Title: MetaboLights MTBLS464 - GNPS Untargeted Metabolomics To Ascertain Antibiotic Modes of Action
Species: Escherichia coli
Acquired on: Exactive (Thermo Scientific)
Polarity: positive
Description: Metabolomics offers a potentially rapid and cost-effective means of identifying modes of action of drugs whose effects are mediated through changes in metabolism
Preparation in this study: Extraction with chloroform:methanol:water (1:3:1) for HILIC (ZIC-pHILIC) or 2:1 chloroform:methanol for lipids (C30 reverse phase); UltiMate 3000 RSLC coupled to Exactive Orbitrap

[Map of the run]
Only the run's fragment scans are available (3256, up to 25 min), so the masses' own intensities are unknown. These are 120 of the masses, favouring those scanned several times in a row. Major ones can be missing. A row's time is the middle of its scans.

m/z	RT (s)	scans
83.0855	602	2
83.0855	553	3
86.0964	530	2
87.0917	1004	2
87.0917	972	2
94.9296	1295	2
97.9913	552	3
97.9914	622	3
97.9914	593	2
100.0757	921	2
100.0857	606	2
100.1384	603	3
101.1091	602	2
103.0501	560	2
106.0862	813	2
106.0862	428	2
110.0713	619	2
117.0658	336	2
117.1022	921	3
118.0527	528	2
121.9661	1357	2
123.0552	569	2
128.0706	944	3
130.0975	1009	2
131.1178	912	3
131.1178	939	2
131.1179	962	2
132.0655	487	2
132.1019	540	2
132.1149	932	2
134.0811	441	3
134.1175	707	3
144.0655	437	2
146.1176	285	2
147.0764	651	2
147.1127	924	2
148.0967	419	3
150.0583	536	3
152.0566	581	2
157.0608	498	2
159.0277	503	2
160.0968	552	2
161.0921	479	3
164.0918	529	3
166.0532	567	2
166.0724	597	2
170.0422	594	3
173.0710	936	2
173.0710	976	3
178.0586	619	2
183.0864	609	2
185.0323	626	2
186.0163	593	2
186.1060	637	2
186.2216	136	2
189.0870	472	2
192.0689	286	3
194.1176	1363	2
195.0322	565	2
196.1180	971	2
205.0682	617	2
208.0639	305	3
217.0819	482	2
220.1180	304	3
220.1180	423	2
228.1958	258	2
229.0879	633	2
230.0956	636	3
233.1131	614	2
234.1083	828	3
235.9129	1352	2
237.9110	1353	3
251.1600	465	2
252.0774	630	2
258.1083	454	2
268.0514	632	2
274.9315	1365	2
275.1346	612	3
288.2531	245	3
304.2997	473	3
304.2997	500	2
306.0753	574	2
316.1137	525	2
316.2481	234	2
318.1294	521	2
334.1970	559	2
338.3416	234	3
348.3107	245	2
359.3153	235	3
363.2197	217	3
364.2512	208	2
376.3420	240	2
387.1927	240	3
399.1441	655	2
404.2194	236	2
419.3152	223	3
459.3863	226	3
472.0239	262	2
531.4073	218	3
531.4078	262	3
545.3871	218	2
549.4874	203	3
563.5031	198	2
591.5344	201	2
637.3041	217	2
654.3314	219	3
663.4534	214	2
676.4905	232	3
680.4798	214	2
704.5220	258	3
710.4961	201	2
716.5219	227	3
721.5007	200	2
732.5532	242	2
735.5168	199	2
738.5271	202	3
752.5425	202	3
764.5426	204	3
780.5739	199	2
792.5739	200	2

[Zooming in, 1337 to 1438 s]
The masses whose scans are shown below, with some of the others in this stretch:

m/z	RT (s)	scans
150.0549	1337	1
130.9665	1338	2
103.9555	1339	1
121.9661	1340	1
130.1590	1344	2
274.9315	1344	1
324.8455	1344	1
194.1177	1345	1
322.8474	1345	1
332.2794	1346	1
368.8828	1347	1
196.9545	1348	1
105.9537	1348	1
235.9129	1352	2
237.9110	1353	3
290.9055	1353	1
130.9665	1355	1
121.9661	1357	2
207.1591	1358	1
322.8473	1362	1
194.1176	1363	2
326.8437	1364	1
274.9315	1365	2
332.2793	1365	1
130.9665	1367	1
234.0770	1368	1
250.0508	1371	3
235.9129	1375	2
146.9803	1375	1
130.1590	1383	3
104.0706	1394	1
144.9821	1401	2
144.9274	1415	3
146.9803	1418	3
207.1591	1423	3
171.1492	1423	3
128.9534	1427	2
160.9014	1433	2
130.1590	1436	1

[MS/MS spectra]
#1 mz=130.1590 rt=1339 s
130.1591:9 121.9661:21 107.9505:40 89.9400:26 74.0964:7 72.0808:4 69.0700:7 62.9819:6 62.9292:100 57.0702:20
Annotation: Tentative composition C8H20N+. Much of the strong signal is not assigned to this ion.

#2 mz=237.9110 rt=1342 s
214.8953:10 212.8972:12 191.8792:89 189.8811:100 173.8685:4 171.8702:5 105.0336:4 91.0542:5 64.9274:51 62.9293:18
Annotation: Reads as inorganic or metal-containing ion. (p = 0.80)

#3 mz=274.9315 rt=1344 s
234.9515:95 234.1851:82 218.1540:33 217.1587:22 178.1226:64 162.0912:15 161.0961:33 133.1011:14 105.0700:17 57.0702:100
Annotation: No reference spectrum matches. Formula: undetermined. By mass alone: 57.0702 C4H9+.

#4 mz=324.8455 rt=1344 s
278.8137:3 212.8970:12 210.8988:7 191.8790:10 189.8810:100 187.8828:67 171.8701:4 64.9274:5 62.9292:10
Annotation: Reads as inorganic or metal-containing ion. (p = 0.65)

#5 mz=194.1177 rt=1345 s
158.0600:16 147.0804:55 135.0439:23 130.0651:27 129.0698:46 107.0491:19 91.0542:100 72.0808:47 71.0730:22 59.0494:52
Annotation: Likely formula C11H15NO2 ([M+H]+, ion C11H16NO2+). (p = 0.70)

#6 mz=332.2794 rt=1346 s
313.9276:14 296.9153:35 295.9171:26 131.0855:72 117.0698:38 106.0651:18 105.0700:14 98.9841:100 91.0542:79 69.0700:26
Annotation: Tentative composition C18H38NO4+. The call may need more than this one scan. (p = 0.68)

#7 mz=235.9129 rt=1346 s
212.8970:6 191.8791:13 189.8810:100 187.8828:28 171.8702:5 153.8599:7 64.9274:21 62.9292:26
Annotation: Reads as inorganic or metal-containing ion. (p = 0.80)

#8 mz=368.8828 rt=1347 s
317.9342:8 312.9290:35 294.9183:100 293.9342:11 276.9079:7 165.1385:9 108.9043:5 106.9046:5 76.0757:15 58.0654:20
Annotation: Reads as inorganic or metal-containing ion. (p = 0.65)

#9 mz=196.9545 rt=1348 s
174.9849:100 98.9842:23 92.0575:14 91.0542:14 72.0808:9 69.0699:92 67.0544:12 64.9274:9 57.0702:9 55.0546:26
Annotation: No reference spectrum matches. Formula: undetermined.

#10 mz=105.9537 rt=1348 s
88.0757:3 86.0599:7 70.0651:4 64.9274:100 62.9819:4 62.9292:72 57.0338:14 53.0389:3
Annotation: Reads as inorganic or metal-containing ion. (p = 0.80)

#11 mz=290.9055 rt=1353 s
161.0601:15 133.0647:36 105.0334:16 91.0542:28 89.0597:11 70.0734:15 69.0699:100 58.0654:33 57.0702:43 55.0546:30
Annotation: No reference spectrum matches. Formula: undetermined. By mass alone: 89.0597 C4H9O2+, 69.0699 C5H9+, 58.0654 C3H8N+, 57.0702 C4H9+, 55.0546 C4H7+.

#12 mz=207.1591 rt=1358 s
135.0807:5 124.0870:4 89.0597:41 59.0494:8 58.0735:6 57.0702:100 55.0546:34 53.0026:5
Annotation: Peaks explained: 89.0597 C4H9O2+, 57.0702 C4H9+, 55.0546 C4H7+. [M+H]+ of C10H22O4; best candidate, uncertain: Triethylene glycol monobutyl ether, CCCCOCCOCCOCCO. (p = 0.57). Class: Organooxygen compounds.
Ranked candidates for C10H22O4 [M+H]+: Triethylene glycol monobutyl ether, CCCCOCCOCCOCCO: 57%; none of these: 43%

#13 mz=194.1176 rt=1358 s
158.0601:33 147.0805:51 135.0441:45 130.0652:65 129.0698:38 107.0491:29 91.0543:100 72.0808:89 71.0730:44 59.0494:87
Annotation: Tentative composition C11H16NO2+. The call may need more than this one scan. (p = 0.84)

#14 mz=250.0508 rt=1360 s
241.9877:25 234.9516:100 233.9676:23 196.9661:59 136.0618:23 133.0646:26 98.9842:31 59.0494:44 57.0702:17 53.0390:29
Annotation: Tentative composition C7H17KNO4S+. This ion alone may not settle the call. Much of the strong signal is not assigned to this ion.

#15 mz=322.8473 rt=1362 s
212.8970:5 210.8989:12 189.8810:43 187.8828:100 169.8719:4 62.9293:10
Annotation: Reads as inorganic or metal-containing ion. (p = 0.80)

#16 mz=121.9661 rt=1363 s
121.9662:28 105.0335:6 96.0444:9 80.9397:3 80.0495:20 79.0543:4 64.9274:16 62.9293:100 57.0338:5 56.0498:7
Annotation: Reads as inorganic or metal-containing ion. (p = 0.80)

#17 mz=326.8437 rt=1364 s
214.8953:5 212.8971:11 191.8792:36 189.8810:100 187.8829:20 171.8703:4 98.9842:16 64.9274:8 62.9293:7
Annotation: Reads as inorganic or metal-containing ion. (p = 0.65)

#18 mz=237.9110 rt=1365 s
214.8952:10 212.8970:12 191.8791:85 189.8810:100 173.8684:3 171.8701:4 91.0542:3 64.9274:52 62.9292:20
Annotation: Reads as inorganic or metal-containing ion. (p = 0.80)

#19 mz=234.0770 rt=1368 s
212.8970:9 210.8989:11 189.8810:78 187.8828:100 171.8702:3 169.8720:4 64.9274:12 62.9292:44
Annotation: Composition C7H17NNaO4S+; not identified further. This ion alone may not settle the call. Much of the strong signal is not assigned to this ion.

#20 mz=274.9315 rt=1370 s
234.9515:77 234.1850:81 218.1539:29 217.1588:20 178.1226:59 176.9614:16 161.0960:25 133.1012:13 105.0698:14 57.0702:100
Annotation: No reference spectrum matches. Formula: undetermined. By mass alone: 57.0702 C4H9+.

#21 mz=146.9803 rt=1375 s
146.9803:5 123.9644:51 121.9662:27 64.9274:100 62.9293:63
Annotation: Reads as inorganic or metal-containing ion. (p = 0.80)

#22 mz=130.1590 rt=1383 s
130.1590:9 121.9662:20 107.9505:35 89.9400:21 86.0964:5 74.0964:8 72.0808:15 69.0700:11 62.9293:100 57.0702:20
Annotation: Tentative composition C8H20N+. Much of the strong signal is not assigned to this ion.

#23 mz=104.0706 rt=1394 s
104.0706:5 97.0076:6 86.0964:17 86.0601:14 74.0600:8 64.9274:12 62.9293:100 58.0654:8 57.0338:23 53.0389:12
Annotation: Assigned ions: 86.0601 C4H8NO+, 57.0338 C3H5O+. Likely formula C4H9NO2 ([M+H]+, ion C4H10NO2+). Much of the strong signal is not assigned to this ion.

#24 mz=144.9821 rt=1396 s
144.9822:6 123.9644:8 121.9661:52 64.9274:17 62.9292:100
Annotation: Reads as inorganic or metal-containing ion. (p = 0.80)

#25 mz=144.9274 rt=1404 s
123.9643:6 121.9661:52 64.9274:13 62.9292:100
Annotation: Reads as inorganic or metal-containing ion. (p = 0.80)

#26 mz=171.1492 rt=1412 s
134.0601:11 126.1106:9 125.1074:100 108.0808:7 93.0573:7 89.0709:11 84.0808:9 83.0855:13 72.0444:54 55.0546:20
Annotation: Tentative composition C9H19N2O+. The call may need more than this one scan. (p = 0.76)

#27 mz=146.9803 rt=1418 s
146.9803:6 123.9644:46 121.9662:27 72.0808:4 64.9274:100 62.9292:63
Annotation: Reads as inorganic or metal-containing ion. (p = 0.80)

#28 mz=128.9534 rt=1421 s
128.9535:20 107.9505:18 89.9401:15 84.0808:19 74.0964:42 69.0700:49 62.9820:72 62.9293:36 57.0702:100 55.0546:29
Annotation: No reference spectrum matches. Formula: undetermined.

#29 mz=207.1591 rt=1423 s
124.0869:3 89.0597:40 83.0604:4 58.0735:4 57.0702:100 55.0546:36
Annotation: [M+H]+ of C10H22O4; best candidate, uncertain: Triethylene glycol monobutyl ether, CCCCOCCOCCOCCO. (p = 0.58). Class: Organooxygen compounds.
Ranked candidates for C10H22O4 [M+H]+: Triethylene glycol monobutyl ether, CCCCOCCOCCOCCO: 58%; none of these: 42%

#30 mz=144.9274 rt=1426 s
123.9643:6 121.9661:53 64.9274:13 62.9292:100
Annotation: Reads as inorganic or metal-containing ion. (p = 0.80)

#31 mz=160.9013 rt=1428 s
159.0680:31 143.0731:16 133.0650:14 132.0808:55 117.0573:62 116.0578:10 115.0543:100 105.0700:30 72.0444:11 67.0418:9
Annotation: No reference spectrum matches. Formula: undetermined.

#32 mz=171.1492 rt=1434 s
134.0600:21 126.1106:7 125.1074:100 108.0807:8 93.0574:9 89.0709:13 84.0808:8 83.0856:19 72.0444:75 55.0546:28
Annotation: Assigned product ions: 125.1074 C7H13N2+, 72.0444 C3H6NO+, 55.0546 C4H7+. Likely formula C9H18N2O ([M+H]+, ion C9H19N2O+). (p = 0.77)

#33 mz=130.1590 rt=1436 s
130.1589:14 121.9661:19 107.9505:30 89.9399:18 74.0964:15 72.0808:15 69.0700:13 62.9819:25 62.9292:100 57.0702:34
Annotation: Tentative composition C8H20N+. Much of the strong signal is not assigned to this ion.

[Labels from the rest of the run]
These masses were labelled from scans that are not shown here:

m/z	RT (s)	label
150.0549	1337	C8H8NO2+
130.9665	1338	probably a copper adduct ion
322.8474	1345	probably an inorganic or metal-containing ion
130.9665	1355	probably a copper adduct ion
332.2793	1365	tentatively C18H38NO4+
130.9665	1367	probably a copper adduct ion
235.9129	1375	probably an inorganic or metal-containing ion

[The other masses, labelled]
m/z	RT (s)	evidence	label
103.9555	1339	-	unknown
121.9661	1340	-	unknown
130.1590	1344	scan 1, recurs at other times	tentatively C8H20N+ (the spectrum may be mixed) (perhaps background, or a peak's tail)
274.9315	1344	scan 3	unknown
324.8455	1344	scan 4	probably an inorganic or metal-containing ion
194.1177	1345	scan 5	probably C11H15NO2 [M+H]+
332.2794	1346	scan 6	tentatively C18H38NO4+
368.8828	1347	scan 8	probably an inorganic or metal-containing ion
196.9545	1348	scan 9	unknown
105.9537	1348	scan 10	probably an inorganic or metal-containing ion
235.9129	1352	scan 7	probably an inorganic or metal-containing ion
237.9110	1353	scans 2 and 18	probably an inorganic or metal-containing ion
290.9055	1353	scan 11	unknown
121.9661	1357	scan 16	probably an inorganic or metal-containing ion
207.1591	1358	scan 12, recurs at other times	tentatively Triethylene glycol monobutyl ether, C10H22O4 [M+H]+, usually a lab contaminant (perhaps background, or a peak's tail)
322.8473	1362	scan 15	probably an inorganic or metal-containing ion
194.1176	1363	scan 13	tentatively C11H16NO2+
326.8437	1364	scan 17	probably an inorganic or metal-containing ion
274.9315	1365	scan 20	unknown
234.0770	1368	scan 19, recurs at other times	probably C7H17NNaO4S+ (the spectrum may be mixed) (perhaps background, or a peak's tail)
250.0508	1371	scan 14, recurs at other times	tentatively C7H17KNO4S+ (the spectrum may be mixed) (perhaps background, or a peak's tail)
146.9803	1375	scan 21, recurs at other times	probably an inorganic or metal-containing ion (perhaps background, or a peak's tail)
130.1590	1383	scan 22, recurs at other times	tentatively C8H20N+ (the spectrum may be mixed) (perhaps background, or a peak's tail)
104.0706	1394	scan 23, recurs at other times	probably C4H9NO2 [M+H]+ (the spectrum may be mixed) (perhaps background, or a peak's tail)
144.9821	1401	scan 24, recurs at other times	probably an inorganic or metal-containing ion (perhaps background, or a peak's tail)
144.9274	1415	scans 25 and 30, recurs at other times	probably an inorganic or metal-containing ion (perhaps background, or a peak's tail)
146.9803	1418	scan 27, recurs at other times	probably an inorganic or metal-containing ion (perhaps background, or a peak's tail)
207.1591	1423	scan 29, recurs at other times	tentatively Triethylene glycol monobutyl ether, C10H22O4 [M+H]+, usually a lab contaminant (perhaps background, or a peak's tail)
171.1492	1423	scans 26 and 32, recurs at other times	probably C9H18N2O [M+H]+ (perhaps background, or a peak's tail)
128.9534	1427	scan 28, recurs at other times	unknown (perhaps background, or a peak's tail)
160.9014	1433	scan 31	unknown
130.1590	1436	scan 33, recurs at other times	tentatively C8H20N+ (the spectrum may be mixed) (perhaps background, or a peak's tail)